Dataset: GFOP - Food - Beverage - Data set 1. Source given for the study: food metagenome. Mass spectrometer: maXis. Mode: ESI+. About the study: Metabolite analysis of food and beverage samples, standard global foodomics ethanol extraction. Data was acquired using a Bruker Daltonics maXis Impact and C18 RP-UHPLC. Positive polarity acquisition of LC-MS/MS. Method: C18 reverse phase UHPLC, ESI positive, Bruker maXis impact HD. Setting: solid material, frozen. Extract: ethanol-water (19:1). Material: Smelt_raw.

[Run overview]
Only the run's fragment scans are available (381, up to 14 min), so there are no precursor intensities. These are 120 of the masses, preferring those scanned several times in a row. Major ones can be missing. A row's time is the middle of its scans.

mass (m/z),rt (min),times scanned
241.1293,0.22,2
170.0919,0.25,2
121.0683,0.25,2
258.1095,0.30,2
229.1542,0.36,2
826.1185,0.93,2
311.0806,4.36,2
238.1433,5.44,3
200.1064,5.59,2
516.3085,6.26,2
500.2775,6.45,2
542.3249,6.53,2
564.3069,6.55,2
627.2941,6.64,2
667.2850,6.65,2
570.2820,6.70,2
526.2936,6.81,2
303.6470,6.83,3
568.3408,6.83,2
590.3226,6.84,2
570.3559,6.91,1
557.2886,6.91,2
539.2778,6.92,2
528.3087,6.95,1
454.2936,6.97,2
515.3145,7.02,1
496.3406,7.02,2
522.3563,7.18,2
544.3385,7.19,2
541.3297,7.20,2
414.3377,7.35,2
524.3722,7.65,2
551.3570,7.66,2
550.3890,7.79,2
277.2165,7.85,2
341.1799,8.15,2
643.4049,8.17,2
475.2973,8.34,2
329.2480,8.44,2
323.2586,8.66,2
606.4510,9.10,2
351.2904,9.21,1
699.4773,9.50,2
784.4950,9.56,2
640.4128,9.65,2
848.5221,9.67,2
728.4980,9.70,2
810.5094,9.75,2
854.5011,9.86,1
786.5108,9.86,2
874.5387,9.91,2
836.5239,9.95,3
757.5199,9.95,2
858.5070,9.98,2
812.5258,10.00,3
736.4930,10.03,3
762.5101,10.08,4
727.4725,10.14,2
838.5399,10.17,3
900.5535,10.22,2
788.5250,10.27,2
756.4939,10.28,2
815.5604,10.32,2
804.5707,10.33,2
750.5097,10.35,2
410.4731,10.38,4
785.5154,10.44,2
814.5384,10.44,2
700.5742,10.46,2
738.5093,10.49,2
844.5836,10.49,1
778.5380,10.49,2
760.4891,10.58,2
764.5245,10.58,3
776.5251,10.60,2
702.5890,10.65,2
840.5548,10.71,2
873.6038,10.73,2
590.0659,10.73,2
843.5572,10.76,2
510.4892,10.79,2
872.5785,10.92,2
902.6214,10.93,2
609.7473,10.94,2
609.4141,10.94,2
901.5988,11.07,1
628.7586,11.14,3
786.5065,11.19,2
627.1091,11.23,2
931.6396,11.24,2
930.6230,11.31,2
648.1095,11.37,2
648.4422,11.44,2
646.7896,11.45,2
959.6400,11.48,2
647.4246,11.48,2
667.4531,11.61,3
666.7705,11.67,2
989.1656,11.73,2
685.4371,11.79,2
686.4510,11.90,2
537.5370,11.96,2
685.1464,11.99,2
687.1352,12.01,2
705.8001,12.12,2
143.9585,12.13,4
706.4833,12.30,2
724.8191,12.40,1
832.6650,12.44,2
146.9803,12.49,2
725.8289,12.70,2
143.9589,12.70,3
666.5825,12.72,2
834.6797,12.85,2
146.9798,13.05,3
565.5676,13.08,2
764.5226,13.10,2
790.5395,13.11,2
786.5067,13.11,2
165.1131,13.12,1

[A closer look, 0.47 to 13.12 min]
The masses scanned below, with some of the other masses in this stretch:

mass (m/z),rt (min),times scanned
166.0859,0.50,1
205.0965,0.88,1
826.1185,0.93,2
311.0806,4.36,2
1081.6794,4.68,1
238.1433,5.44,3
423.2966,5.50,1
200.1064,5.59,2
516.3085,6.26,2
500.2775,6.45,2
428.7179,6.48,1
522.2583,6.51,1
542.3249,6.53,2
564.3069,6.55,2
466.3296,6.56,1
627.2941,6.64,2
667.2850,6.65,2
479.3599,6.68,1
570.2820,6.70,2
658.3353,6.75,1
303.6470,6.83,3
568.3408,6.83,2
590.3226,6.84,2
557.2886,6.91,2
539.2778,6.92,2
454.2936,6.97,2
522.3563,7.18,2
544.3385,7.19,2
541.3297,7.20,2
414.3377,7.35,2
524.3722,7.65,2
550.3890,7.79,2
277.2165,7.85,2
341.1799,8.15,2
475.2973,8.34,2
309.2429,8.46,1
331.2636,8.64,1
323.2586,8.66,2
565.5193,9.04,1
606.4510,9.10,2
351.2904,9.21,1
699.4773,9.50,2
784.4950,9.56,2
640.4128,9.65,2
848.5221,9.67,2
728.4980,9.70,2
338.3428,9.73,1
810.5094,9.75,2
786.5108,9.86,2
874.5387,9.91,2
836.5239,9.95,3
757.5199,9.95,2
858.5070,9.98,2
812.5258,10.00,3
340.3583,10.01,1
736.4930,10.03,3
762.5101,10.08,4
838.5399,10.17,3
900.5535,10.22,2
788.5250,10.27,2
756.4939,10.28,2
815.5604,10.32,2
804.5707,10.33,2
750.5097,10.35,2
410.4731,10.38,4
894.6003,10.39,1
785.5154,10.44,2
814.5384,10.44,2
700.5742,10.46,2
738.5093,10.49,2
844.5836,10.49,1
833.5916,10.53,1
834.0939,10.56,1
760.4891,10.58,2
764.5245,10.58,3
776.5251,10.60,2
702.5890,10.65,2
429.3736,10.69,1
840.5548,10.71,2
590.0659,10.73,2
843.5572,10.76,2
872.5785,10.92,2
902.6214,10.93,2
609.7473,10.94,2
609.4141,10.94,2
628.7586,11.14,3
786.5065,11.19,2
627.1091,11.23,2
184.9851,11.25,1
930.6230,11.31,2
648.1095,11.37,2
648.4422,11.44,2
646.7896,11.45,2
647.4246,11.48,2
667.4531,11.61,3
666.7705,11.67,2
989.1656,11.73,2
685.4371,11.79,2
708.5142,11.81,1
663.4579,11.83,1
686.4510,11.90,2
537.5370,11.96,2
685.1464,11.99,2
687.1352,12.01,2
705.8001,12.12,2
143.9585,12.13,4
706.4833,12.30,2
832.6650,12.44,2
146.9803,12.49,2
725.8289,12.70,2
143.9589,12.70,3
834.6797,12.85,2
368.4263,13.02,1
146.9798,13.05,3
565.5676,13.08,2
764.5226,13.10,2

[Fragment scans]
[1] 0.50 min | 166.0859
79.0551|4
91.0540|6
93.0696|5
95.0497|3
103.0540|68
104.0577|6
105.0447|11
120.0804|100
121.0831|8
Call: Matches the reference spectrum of Phenylalanine. Formula C9H11NO2, ion [M+H]+, structure C(N)(Cc1ccccc1)C(=O)O. Compound class: Carboxylic acids and derivatives.
Peak formulas, by exact mass:
  m/z 79.0551 C6H7+ from *c1ccccc1
  m/z 91.0540 C7H7+ benzyl/tropylium
  m/z 93.0696 C7H9+ from *Cc1ccccc1
  m/z 95.0497 C6H7O+
  m/z 103.0540 C8H7+
  m/z 120.0804 C8H10N+ phenylalanine immonium

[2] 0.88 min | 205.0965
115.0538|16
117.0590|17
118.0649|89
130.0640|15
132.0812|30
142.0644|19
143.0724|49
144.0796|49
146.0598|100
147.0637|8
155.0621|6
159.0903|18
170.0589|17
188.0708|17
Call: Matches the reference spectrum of Tryptophan. Formula C11H12N2O2, ion [M+H]+, structure NC(Cc1c[nH]c2ccccc12)C(=O)O. (Indoles and derivatives).
Peak formulas, by exact mass:
  m/z 115.0538 C9H7+
  m/z 118.0649 C8H8N+ from *c1c[nH]c2ccccc12
  m/z 130.0640 C9H8N+ indolylmethyl (quinolinium)
  m/z 132.0812 C9H10N+ from *Cc1c[nH]c2ccccc12
  m/z 142.0644 C10H8N+
  m/z 143.0724 C10H9N+•
  m/z 144.0796 C10H10N+
  m/z 146.0598 C9H8NO+
  m/z 170.0589 C11H8NO+
  m/z 188.0708 C11H10NO2+

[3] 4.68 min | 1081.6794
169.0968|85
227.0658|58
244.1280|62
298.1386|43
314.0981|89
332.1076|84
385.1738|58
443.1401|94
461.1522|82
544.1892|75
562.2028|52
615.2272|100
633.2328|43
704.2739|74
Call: No confident formula. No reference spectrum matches.

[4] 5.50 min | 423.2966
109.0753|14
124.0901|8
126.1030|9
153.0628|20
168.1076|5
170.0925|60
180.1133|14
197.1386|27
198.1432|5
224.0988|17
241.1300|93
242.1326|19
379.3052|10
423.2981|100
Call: Likely CCCCCCCCCCCC(=O)NCCC(=O)NC(Cc1cncn1C)C(=O)O or a close isomer (C22H38N4O4, [M+H]+). Estimated probability 0.73. Likely class: Carboxylic acids and derivatives.
Peak formulas, by exact mass:
  m/z 109.0753 C6H9N2+
  m/z 126.1030 C6H12N3+
  m/z 170.0925 C7H12N3O2+
  m/z 180.1133 C9H14N3O+
  m/z 197.1386 C9H17N4O+
  m/z 241.1300 C10H17N4O3+
  m/z 379.3052 C21H39N4O2+
  m/z 423.2981 precursor

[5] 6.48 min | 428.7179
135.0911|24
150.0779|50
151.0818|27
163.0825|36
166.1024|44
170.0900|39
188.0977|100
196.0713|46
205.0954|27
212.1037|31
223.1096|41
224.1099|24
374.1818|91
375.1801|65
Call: Fragments with one fitting formula: 135.0911 C8H11N2+. No confident formula. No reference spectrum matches.

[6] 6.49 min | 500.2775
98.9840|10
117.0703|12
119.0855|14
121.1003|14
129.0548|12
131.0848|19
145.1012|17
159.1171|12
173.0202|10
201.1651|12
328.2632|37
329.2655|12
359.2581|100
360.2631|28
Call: LPE 20:5, C25H42NO7P, [M+H]+; lysophosphatidylethanolamine by its class-specific fragments.
Peak formulas, by exact mass:
  m/z 98.9840 H4O4P+
  m/z 117.0703 C9H9+
  m/z 119.0855 C9H11+
  m/z 121.1003 C9H13+
  m/z 129.0548 C6H9O3+
  m/z 131.0848 C10H11+
  m/z 145.1012 C11H13+
  m/z 159.1171 C12H15+
  m/z 173.0202 C3H10O6P+
  m/z 328.2632 C22H34NO+
  m/z 359.2581 C23H35O3+

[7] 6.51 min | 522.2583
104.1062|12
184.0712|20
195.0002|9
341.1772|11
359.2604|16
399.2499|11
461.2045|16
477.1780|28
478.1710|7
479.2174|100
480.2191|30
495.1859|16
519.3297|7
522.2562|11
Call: Appears at about the same time as scan 6, and the two masses fit one molecule, C25H42NO7P, as [M+H]+ there and [M+Na]+ here. Tentatively the lipid LPE 20:5 (C25H42NO7P, [M+Na]+). Estimated probability 0.54.
Peak formulas, by exact mass:
  m/z 104.1062 C5H14NO+
  m/z 461.2045 C23H35NaO6P+
  m/z 479.2174 C23H37NaO7P+
  m/z 522.2562 precursor

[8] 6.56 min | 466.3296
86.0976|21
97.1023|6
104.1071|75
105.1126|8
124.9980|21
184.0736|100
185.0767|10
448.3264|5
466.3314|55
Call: Tentatively the lipid LPC O-15:1 (C23H48NO6P, [M+H]+). This scan alone may not settle the call. Estimated probability 0.76.
Peak formulas, by exact mass:
  m/z 104.1071 C5H14NO+
  m/z 466.3314 precursor

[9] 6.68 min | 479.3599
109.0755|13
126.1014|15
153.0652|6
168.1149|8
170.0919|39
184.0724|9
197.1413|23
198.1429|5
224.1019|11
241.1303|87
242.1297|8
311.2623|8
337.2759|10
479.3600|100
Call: Likely CCCCCCCCCCCCCCCC(=O)NCCC(=O)NC(Cc1cncn1C)C(=O)O or a close isomer (C26H46N4O4, [M+H]+). Estimated probability 0.76. Likely class: Carboxylic acids and derivatives.
Peak formulas, by exact mass:
  m/z 109.0755 C6H9N2+
  m/z 153.0652 C7H9N2O2+
  m/z 170.0919 C7H12N3O2+
  m/z 224.1019 C10H14N3O3+
  m/z 241.1303 C10H17N4O3+
  m/z 337.2759 C24H35N+•
  m/z 479.3600 precursor

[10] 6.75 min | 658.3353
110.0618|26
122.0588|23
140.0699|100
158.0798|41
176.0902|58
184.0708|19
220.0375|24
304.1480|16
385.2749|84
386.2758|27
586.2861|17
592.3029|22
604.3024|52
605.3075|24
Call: Losses from the precursor: 3 H2O to 604.3024. No confident formula. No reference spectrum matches.

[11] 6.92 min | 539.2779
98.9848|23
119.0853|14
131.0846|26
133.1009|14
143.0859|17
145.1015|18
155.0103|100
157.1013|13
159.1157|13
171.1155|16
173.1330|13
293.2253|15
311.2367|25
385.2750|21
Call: Tentatively the lipid LPG 22:6 (C28H45O9P, [M+H-H2O]+). This ion alone may not settle the call. Estimated probability 0.54.
Peak formulas, by exact mass:
  m/z 98.9848 H4O4P+
  m/z 119.0853 C9H11+
  m/z 131.0846 C10H11+
  m/z 133.1009 C10H13+
  m/z 143.0859 C11H11+
  m/z 145.1015 C11H13+
  m/z 155.0103 C3H8O5P+
  m/z 157.1013 C12H13+
  m/z 159.1157 C12H15+
  m/z 173.1330 C13H17+
  m/z 311.2367 C22H31O+
  m/z 385.2750 C25H37O3+

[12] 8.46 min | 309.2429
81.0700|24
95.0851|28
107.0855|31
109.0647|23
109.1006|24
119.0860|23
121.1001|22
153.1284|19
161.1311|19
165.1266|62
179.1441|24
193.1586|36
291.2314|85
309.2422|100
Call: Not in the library, but it fragments like 8-[3-oxo-2-[(E)-pent-2-enyl]cyclopenten-1-yl]octanoic acid (CCC=CCC1=C(CCCCCCCC(=O)O)CCC1=O) offset by +16.0313 = +CH4. Ion C19H33O3+, neutral C19H32O3. Treat the relationship as a lead only.
Peak formulas, by exact mass:
  m/z 81.0700 C6H9+
  m/z 95.0851 C7H11+
  m/z 107.0855 C8H11+
  m/z 109.0647 C7H9O+
  m/z 109.1006 C8H13+
  m/z 119.0860 C9H11+
  m/z 121.1001 C9H13+
  m/z 165.1266 C11H17O+
  m/z 193.1586 C13H21O+
  m/z 291.2314 C19H31O2+
  m/z 309.2422 precursor

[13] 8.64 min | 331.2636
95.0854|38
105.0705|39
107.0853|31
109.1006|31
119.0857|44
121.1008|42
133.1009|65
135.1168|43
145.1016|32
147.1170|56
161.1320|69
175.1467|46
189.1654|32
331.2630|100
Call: C22H35O2+; most likely C22H34O2 as [M+H]+. No structure assigned. Estimated probability 0.71.
Peak formulas, by exact mass:
  m/z 95.0854 C7H11+
  m/z 105.0705 C8H9+
  m/z 107.0853 C8H11+
  m/z 109.1006 C8H13+
  m/z 119.0857 C9H11+
  m/z 121.1008 C9H13+
  m/z 133.1009 C10H13+
  m/z 135.1168 C10H15+
  m/z 145.1016 C11H13+
  m/z 147.1170 C11H15+
  m/z 161.1320 C12H17+
  m/z 331.2630 precursor

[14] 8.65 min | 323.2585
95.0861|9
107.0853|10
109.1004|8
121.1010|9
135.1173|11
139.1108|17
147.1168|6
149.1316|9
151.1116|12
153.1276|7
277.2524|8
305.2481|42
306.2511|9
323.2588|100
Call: C20H35O3+; most likely C20H34O3 as [M+H]+. No structure assigned. Estimated probability 0.98.
Chance of each structure for C20H34O3 [M+H]+:
  CCCc1oc(CCCCCCCCCCC(=O)O)c(C)c1C: 0.47
  CC1=C(CCC(C)CCCC(C)CC(=O)O)C(C)(C)CCC1=O: 0.04
  not listed: 0.49
Peak formulas, by exact mass:
  m/z 95.0861 C7H11+
  m/z 107.0853 C8H11+
  m/z 109.1004 C8H13+
  m/z 121.1010 C9H13+
  m/z 135.1173 C10H15+
  m/z 139.1108 C9H15O+
  m/z 147.1168 C11H15+
  m/z 149.1316 C11H17+
  m/z 151.1116 C10H15O+
  m/z 153.1276 C10H17O+
  m/z 277.2524 C19H33O+
  m/z 305.2481 C20H33O2+
  m/z 323.2588 precursor

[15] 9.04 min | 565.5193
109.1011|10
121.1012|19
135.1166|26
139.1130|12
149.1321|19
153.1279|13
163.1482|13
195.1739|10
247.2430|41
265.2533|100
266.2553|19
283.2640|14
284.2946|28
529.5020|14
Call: Ion formula C36H69O4+; adduct and structure open. Estimated probability 1.00. Likely class: Fatty Acyls.
Peak formulas, by exact mass:
  m/z 109.1011 C8H13+
  m/z 121.1012 C9H13+
  m/z 135.1166 C10H15+
  m/z 149.1321 C11H17+
  m/z 153.1279 C10H17O+
  m/z 163.1482 C12H19+
  m/z 195.1739 C13H23O+
  m/z 247.2430 C18H31+
  m/z 265.2533 C18H33O+
  m/z 283.2640 C18H35O2+

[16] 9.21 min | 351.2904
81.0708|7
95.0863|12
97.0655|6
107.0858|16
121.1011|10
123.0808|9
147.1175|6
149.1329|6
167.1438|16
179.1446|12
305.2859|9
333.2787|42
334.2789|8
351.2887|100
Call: Ion formula C22H39O3+; adduct and structure open. Estimated probability 1.00.
Peak formulas, by exact mass:
  m/z 95.0863 C7H11+
  m/z 97.0655 C6H9O+
  m/z 107.0858 C8H11+
  m/z 121.1011 C9H13+
  m/z 123.0808 C8H11O+
  m/z 147.1175 C11H15+
  m/z 149.1329 C11H17+
  m/z 167.1438 C11H19O+
  m/z 333.2787 C22H37O2+
  m/z 351.2887 precursor

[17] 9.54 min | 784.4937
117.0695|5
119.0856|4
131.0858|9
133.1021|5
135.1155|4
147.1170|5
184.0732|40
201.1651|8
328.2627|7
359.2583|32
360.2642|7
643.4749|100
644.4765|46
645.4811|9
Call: Ion formula C45H71NO8P+; adduct and structure open. Estimated probability 0.95. Likely class: Glycerophospholipids.
Peak formulas, by exact mass:
  m/z 117.0695 C9H9+
  m/z 119.0856 C9H11+
  m/z 131.0858 C10H11+
  m/z 147.1170 C11H15+
  m/z 328.2627 C22H34NO+
  m/z 359.2583 C23H35O3+
  m/z 643.4749 C43H63O4+

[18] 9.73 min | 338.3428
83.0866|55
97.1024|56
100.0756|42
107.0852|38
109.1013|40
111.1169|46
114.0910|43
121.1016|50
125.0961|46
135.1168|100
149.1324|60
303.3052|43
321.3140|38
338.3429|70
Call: C22H44NO+; most likely C22H43NO as [M+H]+. No structure assigned. Estimated probability 0.95. Likely class: Fatty Acyls.
Peak formulas, by exact mass:
  m/z 100.0756 C5H10NO+
  m/z 107.0852 C8H11+
  m/z 109.1013 C8H13+
  m/z 111.1169 C8H15+
  m/z 114.0910 C6H12NO+
  m/z 121.1016 C9H13+
  m/z 125.0961 C8H13O+
  m/z 135.1168 C10H15+
  m/z 149.1324 C11H17+
  m/z 303.3052 C22H39+
  m/z 321.3140 C22H41O+
  m/z 338.3429 precursor

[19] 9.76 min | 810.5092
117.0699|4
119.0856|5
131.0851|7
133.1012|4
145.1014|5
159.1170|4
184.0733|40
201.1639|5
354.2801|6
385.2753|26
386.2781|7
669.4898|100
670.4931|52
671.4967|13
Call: Ion formula C47H73NO8P+; adduct and structure open. Estimated probability 0.97. Likely class: Glycerophospholipids.
Peak formulas, by exact mass:
  m/z 117.0699 C9H9+
  m/z 119.0856 C9H11+
  m/z 131.0851 C10H11+
  m/z 145.1014 C11H13+
  m/z 201.1639 C15H21+
  m/z 354.2801 C24H36NO+
  m/z 669.4898 C45H65O4+
  m/z 670.4931 C41H69NO4P+

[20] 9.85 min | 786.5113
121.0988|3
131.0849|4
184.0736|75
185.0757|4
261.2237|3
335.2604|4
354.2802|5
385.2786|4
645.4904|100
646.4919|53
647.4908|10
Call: Ion formula C45H73NO8P+; adduct and structure open. Estimated probability 0.97. Likely class: Glycerophospholipids.
Peak formulas, by exact mass:
  m/z 354.2802 C24H36NO+
  m/z 645.4904 C43H65O4+

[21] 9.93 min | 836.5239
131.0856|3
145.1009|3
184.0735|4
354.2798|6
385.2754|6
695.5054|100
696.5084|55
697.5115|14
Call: Level 3: PE 44:12 | C49H74NO8P | [M+H]+.
Peak formulas, by exact mass:
  m/z 354.2798 C24H36NO+
  m/z 695.5054 C47H67O4+
  m/z 696.5084 C43H71NO4P+

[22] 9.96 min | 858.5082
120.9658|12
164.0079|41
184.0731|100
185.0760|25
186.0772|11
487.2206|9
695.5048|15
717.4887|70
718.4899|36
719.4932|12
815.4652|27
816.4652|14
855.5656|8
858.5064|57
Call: Appears at about the same time as scan 21, and together they fit one molecule, C49H74NO8P, as [M+H]+ there and [M+Na]+ here. That would make the ion C49H74NNaO8P+.
Peak formulas, by exact mass:
  m/z 164.0079 C2H8NNaO4P+
  m/z 487.2206 C25H37NaO6P+
  m/z 695.5048 C47H67O4+
  m/z 815.4652 C47H69NaO8P+
  m/z 816.4652 C47H70NaO8P+•
  m/z 858.5064 precursor

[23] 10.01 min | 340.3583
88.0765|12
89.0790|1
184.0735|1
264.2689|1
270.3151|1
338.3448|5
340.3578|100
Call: C22H46NO+; most likely C22H45NO as [M+H]+. No structure assigned. This scan alone may not settle the call. Estimated probability 0.91.
Chance of each structure for C22H45NO [M+H]+:
  N-octadecylbutanamide, CCCCCCCCCCCCCCCCCCNC(=O)CCC: 0.32
  4-octadecylmorpholine, CCCCCCCCCCCCCCCCCCN1CCOCC1: 0.04
  Docosanamide, CCCCCCCCCCCCCCCCCCCCCC(N)=O: 0.03
  2-methyl-N-octadecylpropanamide, CCCCCCCCCCCCCCCCCCNC(=O)C(C)C: 0.03
  not listed: 0.58
Peak formulas, by exact mass:
  m/z 88.0765 C4H10NO+
  m/z 270.3151 C18H40N+
  m/z 340.3578 precursor

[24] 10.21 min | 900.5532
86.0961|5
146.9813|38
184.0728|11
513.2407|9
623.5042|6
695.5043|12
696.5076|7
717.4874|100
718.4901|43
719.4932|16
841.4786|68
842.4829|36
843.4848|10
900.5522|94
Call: Likely the lipid PC 44:12 (C52H80NO8P, [M+Na]+). Estimated probability 0.85.
Peak formulas, by exact mass:
  m/z 86.0961 C5H12N+
  m/z 146.9813 C2H5NaO4P+
  m/z 513.2407 C29H38O6P+
  m/z 841.4786 C49H71NaO8P+
  m/z 842.4829 C49H72NaO8P+•
  m/z 900.5522 precursor

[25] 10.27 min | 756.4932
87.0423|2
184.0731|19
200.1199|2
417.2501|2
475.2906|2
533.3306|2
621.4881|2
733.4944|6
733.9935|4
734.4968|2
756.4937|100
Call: Likely the lipid PC 36:8 (C44H72NO8P, [M+H-H2O]+). This scan alone may not settle the call. Estimated probability 0.70.
Peak formulas, by exact mass:
  m/z 621.4881 C41H65O4+
  m/z 756.4937 precursor

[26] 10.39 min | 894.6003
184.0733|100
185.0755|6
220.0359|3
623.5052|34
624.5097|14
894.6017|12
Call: Best ion formula, uncertain: C53H85NO8P+. This ion alone may not settle the call. Estimated probability 0.78.

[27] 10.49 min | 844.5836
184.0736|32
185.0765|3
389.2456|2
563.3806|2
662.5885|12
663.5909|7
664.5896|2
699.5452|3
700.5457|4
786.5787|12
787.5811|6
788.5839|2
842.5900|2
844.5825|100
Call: Best ion formula, uncertain: C49H83NO8P+. This scan alone may not settle the call. Estimated probability 0.73.
Peak formulas, by exact mass:
  m/z 663.5909 C42H79O5+
  m/z 699.5452 C44H76O4P+
  m/z 700.5457 C43H75NO4P+
  m/z 786.5787 C47H81NO6P+
  m/z 844.5825 precursor

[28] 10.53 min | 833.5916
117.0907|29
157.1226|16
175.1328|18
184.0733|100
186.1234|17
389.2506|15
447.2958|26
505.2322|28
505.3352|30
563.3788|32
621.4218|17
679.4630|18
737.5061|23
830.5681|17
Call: Tentatively the lipid PC 40:7 (C48H82NO8P, [M+H]+). What was isolated is the M+1 isotope of that ion. Estimated probability 0.55.

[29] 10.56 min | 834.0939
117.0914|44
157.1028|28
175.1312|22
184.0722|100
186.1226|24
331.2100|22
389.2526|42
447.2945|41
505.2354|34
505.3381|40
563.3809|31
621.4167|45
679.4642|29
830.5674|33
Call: Fragments with one fitting formula: 117.0914 C6H13O2+. No confident formula. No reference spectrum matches.

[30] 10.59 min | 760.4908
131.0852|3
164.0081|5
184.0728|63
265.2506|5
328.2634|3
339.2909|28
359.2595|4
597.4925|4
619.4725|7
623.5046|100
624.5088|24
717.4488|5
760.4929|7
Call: Best ion formula, uncertain: C43H71NO8P+. Estimated probability 0.83.
Peak formulas, by exact mass:
  m/z 265.2506 C18H33O+
  m/z 339.2909 C21H39O3+
  m/z 619.4725 C41H63O4+
  m/z 623.5046 C41H67O4+
  m/z 717.4488 C41H66O8P+
  m/z 760.4929 precursor

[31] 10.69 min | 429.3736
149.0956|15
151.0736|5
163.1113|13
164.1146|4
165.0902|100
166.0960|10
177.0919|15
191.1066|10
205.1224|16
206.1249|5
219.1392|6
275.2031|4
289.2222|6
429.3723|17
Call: Best ion formula, uncertain: C29H49O2+. Estimated probability 0.58.
Peak formulas, by exact mass:
  m/z 149.0956 C10H13O+
  m/z 163.1113 C11H15O+
  m/z 165.0902 C10H13O2+
  m/z 177.0919 C11H13O2+
  m/z 191.1066 C12H15O2+
  m/z 205.1224 C13H17O2+
  m/z 429.3723 precursor

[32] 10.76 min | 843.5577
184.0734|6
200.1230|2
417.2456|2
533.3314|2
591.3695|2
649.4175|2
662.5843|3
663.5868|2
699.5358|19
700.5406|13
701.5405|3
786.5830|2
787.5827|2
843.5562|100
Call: Best ion formula, uncertain: C46H81N2NaO8P+. This ion alone may not settle the call. Estimated probability 0.54.

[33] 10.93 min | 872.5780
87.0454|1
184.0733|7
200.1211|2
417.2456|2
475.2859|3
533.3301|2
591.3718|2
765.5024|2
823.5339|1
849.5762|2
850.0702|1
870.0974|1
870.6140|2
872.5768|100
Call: Best ion formula, uncertain: C50H83NO9P+. This scan alone may not settle the call.

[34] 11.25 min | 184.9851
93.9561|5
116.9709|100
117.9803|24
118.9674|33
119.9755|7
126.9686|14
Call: Likely inorganic or metal-containing ion. Estimated probability 0.80.

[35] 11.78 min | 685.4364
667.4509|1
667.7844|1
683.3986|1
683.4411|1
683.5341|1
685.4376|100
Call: Ion formula C42H63NaO4P+; adduct and structure open. This ion alone may not settle the call.

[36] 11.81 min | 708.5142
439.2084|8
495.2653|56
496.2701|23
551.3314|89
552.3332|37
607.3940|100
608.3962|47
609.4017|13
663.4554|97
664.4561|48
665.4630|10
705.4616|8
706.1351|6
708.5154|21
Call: Losses from the precursor: C2H7N to 663.4554. Formula candidates: C37H75NO9P+, score 0.08. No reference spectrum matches.

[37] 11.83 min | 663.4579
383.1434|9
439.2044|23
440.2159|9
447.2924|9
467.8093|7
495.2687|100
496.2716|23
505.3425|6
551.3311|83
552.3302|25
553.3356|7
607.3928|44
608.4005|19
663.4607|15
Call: Tris(2,4-di-tert-butylphenyl)phosphate, C42H63O4P, [M+H]+, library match (level 2). SMILES CC(C)(C)c1ccc(OP(=O)(Oc2ccc(C(C)(C)C)cc2C(C)(C)C)Oc2ccc(C(C)(C)C)cc2C(C)(C)C)c(C(C)(C)C)c1. Class: Organic acids and derivatives > Organic phosphoric acids and derivatives.
Peak formulas, by exact mass:
  m/z 439.2044 C26H32O4P+
  m/z 551.3311 C34H48O4P+
  m/z 607.3928 C38H56O4P+
  m/z 608.4005 C38H57O4P+•
  m/z 663.4607 precursor

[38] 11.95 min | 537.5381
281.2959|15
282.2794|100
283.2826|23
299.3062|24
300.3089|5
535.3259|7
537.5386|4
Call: Tentatively N-[2-(hexadecanoylamino)ethyl]hexadecanamide, CCCCCCCCCCCCCCCC(=O)NCCNC(=O)CCCCCCCCCCCCCCC or a related isomer (C34H68N2O2, [M+H]+). Estimated probability 0.68. Likely class: Fatty Acyls.
Peak formulas, by exact mass:
  m/z 281.2959 C18H37N2+
  m/z 282.2794 C18H36NO+
  m/z 299.3062 C18H39N2O+
  m/z 537.5386 precursor

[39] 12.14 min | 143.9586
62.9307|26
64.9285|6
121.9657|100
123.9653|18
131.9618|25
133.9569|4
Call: Likely inorganic or metal-containing ion. Estimated probability 0.80.

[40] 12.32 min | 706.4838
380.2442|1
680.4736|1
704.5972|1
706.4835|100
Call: Best ion formula, uncertain: C37H71NO9P+. What was isolated is the M+2 isotope of that ion.

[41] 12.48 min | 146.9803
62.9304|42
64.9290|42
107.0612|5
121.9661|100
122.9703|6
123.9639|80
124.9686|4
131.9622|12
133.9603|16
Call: Likely inorganic or metal-containing ion. Estimated probability 0.80.

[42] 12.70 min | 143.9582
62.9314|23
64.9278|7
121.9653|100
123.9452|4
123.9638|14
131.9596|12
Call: Likely inorganic or metal-containing ion. Estimated probability 0.80.

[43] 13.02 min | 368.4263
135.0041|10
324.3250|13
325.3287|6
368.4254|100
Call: Best ion formula, uncertain: C25H54N+. This scan alone may not settle the call.

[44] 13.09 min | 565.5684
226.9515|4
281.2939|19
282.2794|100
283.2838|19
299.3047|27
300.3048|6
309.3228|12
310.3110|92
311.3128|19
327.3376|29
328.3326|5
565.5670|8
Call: Tentatively N-[2-(hexadecanoylamino)ethyl]octadecanamide, CCCCCCCCCCCCCCCCCC(=O)NCCNC(=O)CCCCCCCCCCCCCCC or a related isomer (C36H72N2O2, [M+H]+). Estimated probability 0.64. Likely class: Fatty Acyls.
Peak formulas, by exact mass:
  m/z 281.2939 C18H37N2+
  m/z 282.2794 C18H36NO+
  m/z 299.3047 C18H39N2O+
  m/z 310.3110 C20H40NO+
  m/z 327.3376 C20H43N2O+
  m/z 565.5670 precursor

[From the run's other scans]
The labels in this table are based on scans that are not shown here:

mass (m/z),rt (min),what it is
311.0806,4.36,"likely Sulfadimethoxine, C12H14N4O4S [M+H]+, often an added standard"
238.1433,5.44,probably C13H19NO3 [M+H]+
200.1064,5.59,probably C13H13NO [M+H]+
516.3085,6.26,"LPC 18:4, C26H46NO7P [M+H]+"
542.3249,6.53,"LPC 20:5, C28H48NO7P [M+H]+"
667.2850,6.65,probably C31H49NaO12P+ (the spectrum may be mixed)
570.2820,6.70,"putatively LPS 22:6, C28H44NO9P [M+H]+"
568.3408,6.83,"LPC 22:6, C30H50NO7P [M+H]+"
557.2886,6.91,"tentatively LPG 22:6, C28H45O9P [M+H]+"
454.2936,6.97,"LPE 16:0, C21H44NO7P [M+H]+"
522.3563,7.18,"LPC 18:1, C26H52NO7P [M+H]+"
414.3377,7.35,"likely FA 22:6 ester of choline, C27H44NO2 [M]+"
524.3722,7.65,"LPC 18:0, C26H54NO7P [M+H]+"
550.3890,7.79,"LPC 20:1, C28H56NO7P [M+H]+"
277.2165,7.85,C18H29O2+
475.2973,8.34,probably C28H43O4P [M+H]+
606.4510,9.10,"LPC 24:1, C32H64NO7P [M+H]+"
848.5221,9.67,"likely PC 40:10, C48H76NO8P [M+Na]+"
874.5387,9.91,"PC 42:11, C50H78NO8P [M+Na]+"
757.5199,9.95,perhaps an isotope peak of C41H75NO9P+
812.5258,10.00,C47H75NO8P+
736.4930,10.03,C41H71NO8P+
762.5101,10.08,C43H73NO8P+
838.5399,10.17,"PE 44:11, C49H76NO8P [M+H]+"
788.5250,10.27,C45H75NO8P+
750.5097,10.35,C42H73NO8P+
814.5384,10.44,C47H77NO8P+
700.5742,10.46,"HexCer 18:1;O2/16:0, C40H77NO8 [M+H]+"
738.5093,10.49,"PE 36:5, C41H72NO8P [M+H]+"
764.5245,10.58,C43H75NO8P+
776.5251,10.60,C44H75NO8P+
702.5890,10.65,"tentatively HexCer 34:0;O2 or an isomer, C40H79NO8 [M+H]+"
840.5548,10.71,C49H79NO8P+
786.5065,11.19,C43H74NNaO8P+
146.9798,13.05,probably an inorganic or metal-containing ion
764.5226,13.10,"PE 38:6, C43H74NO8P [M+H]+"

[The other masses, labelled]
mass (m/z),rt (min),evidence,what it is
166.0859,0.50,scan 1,"putatively Phenylalanine, C9H11NO2 [M+H]+"
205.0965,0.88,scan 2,"putatively Tryptophan, C11H12N2O2 [M+H]+"
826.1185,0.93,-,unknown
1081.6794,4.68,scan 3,unknown
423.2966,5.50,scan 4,"likely CCCCCCCCCCCC(=O)NCCC(=O)NC(Cc1cncn1C)C(=O)O or an isomer, C22H38N4O4 [M+H]+"
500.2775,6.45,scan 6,"LPE 20:5, C25H42NO7P [M+H]+"
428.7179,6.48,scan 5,unknown
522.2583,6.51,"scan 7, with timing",probably [M+Na]+ of the molecule that gives 500.2775 (LPE 20:5)
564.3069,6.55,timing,probably [M+Na]+ of the molecule that gives 542.3249 (LPC 20:5)
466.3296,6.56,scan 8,"tentatively LPC O-15:1, C23H48NO6P [M+H]+"
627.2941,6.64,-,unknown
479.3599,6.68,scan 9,"likely CCCCCCCCCCCCCCCC(=O)NCCC(=O)NC(Cc1cncn1C)C(=O)O or an isomer, C26H46N4O4 [M+H]+"
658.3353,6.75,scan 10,unknown
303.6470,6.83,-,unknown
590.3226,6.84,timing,probably [M+Na]+ of the molecule that gives 568.3408 (LPC 22:6)
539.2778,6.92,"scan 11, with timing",probably [M+H-H2O]+ of the molecule that gives 557.2886 (tentatively LPG 22:6)
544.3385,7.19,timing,probably [M+Na]+ of the molecule that gives 522.3563 (LPC 18:1)
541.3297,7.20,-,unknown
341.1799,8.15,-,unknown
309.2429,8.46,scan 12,C19H33O3+
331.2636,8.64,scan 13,probably C22H34O2 [M+H]+
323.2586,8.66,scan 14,probably C20H34O3 [M+H]+
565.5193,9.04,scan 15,C36H69O4+
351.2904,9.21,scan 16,C22H39O3+
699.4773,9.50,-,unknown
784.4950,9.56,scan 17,C45H71NO8P+
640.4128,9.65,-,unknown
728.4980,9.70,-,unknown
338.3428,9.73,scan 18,probably C22H43NO [M+H]+
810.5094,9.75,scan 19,C47H73NO8P+
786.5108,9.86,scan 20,C45H73NO8P+
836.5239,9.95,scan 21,"PE 44:12, C49H74NO8P [M+H]+"
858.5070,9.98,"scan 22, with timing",probably [M+Na]+ of the molecule that gives 836.5239 (PE 44:12)
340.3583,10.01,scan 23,probably C22H45NO [M+H]+
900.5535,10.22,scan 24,"likely PC 44:12, C52H80NO8P [M+Na]+"
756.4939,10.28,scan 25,"likely PC 36:8, C44H72NO8P [M+H-H2O]+"
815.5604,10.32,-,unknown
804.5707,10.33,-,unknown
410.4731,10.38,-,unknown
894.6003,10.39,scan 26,tentatively C53H85NO8P+
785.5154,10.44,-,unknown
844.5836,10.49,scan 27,tentatively C49H83NO8P+
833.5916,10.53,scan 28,perhaps an isotope peak of C48H83NO8P+
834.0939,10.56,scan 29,unknown
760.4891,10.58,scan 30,tentatively C43H71NO8P+
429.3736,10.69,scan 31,tentatively C29H49O2+
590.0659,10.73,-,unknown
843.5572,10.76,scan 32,tentatively C46H81N2NaO8P+
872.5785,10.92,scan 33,tentatively C50H83NO9P+
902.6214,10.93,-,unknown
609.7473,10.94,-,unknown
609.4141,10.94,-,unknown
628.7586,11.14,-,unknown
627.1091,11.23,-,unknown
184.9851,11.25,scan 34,probably an inorganic or metal-containing ion
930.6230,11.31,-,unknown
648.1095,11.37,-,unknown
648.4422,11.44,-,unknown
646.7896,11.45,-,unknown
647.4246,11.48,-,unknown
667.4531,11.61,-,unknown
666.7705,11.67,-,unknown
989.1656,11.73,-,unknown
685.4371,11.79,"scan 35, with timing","probably [M+Na]+ of the molecule that gives 663.4579 (putatively Tris(2,4-di-tert-butylphenyl)phosphate), usually a lab contaminant"
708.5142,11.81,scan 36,unknown
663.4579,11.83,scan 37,"putatively Tris(2,4-di-tert-butylphenyl)phosphate, C42H63O4P [M+H]+, usually a lab contaminant"
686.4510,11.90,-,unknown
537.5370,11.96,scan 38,"tentatively N-[2-(hexadecanoylamino)ethyl]hexadecanamide or an isomer, C34H68N2O2 [M+H]+, usually a lab contaminant"
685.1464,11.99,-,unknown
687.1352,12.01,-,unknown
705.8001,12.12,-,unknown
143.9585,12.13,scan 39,probably an inorganic or metal-containing ion
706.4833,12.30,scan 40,perhaps an isotope peak of C37H71NO9P+
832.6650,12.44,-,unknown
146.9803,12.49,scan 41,probably an inorganic or metal-containing ion
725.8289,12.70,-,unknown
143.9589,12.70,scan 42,probably an inorganic or metal-containing ion
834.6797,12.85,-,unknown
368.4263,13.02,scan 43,tentatively C25H54N+
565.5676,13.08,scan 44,"tentatively N-[2-(hexadecanoylamino)ethyl]octadecanamide or an isomer, C36H72N2O2 [M+H]+, usually a lab contaminant"

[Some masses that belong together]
- At 6.45 min, 2 masses probably come from one molecule, LPE 20:5 (C25H42NO7P): 500.2775 [M+H]+ and 522.2583 [M+Na]+.
- At 6.53 min, 2 masses probably come from one molecule, LPC 20:5 (C28H48NO7P): 542.3249 [M+H]+ and 564.3069 [M+Na]+.
- At 6.83 min, 2 masses probably come from one molecule, LPC 22:6 (C30H50NO7P): 568.3408 [M+H]+ and 590.3226 [M+Na]+.
- At 6.91 min, 2 masses probably come from one molecule, tentatively LPG 22:6 (C28H45O9P): 557.2886 [M+H]+ and 539.2778 [M+H-H2O]+.
- At 7.18 min, 2 masses probably come from one molecule, LPC 18:1 (C26H52NO7P): 522.3563 [M+H]+ and 544.3385 [M+Na]+.
- At 9.95 min, 2 masses probably come from one molecule, PE 44:12 (C49H74NO8P): 836.5239 [M+H]+ and 858.5070 [M+Na]+.
- At 11.83 min, 2 masses probably come from one molecule, putatively Tris(2,4-di-tert-butylphenyl)phosphate (C42H63O4P), usually a lab contaminant: 663.4579 [M+H]+ and 685.4371 [M+Na]+.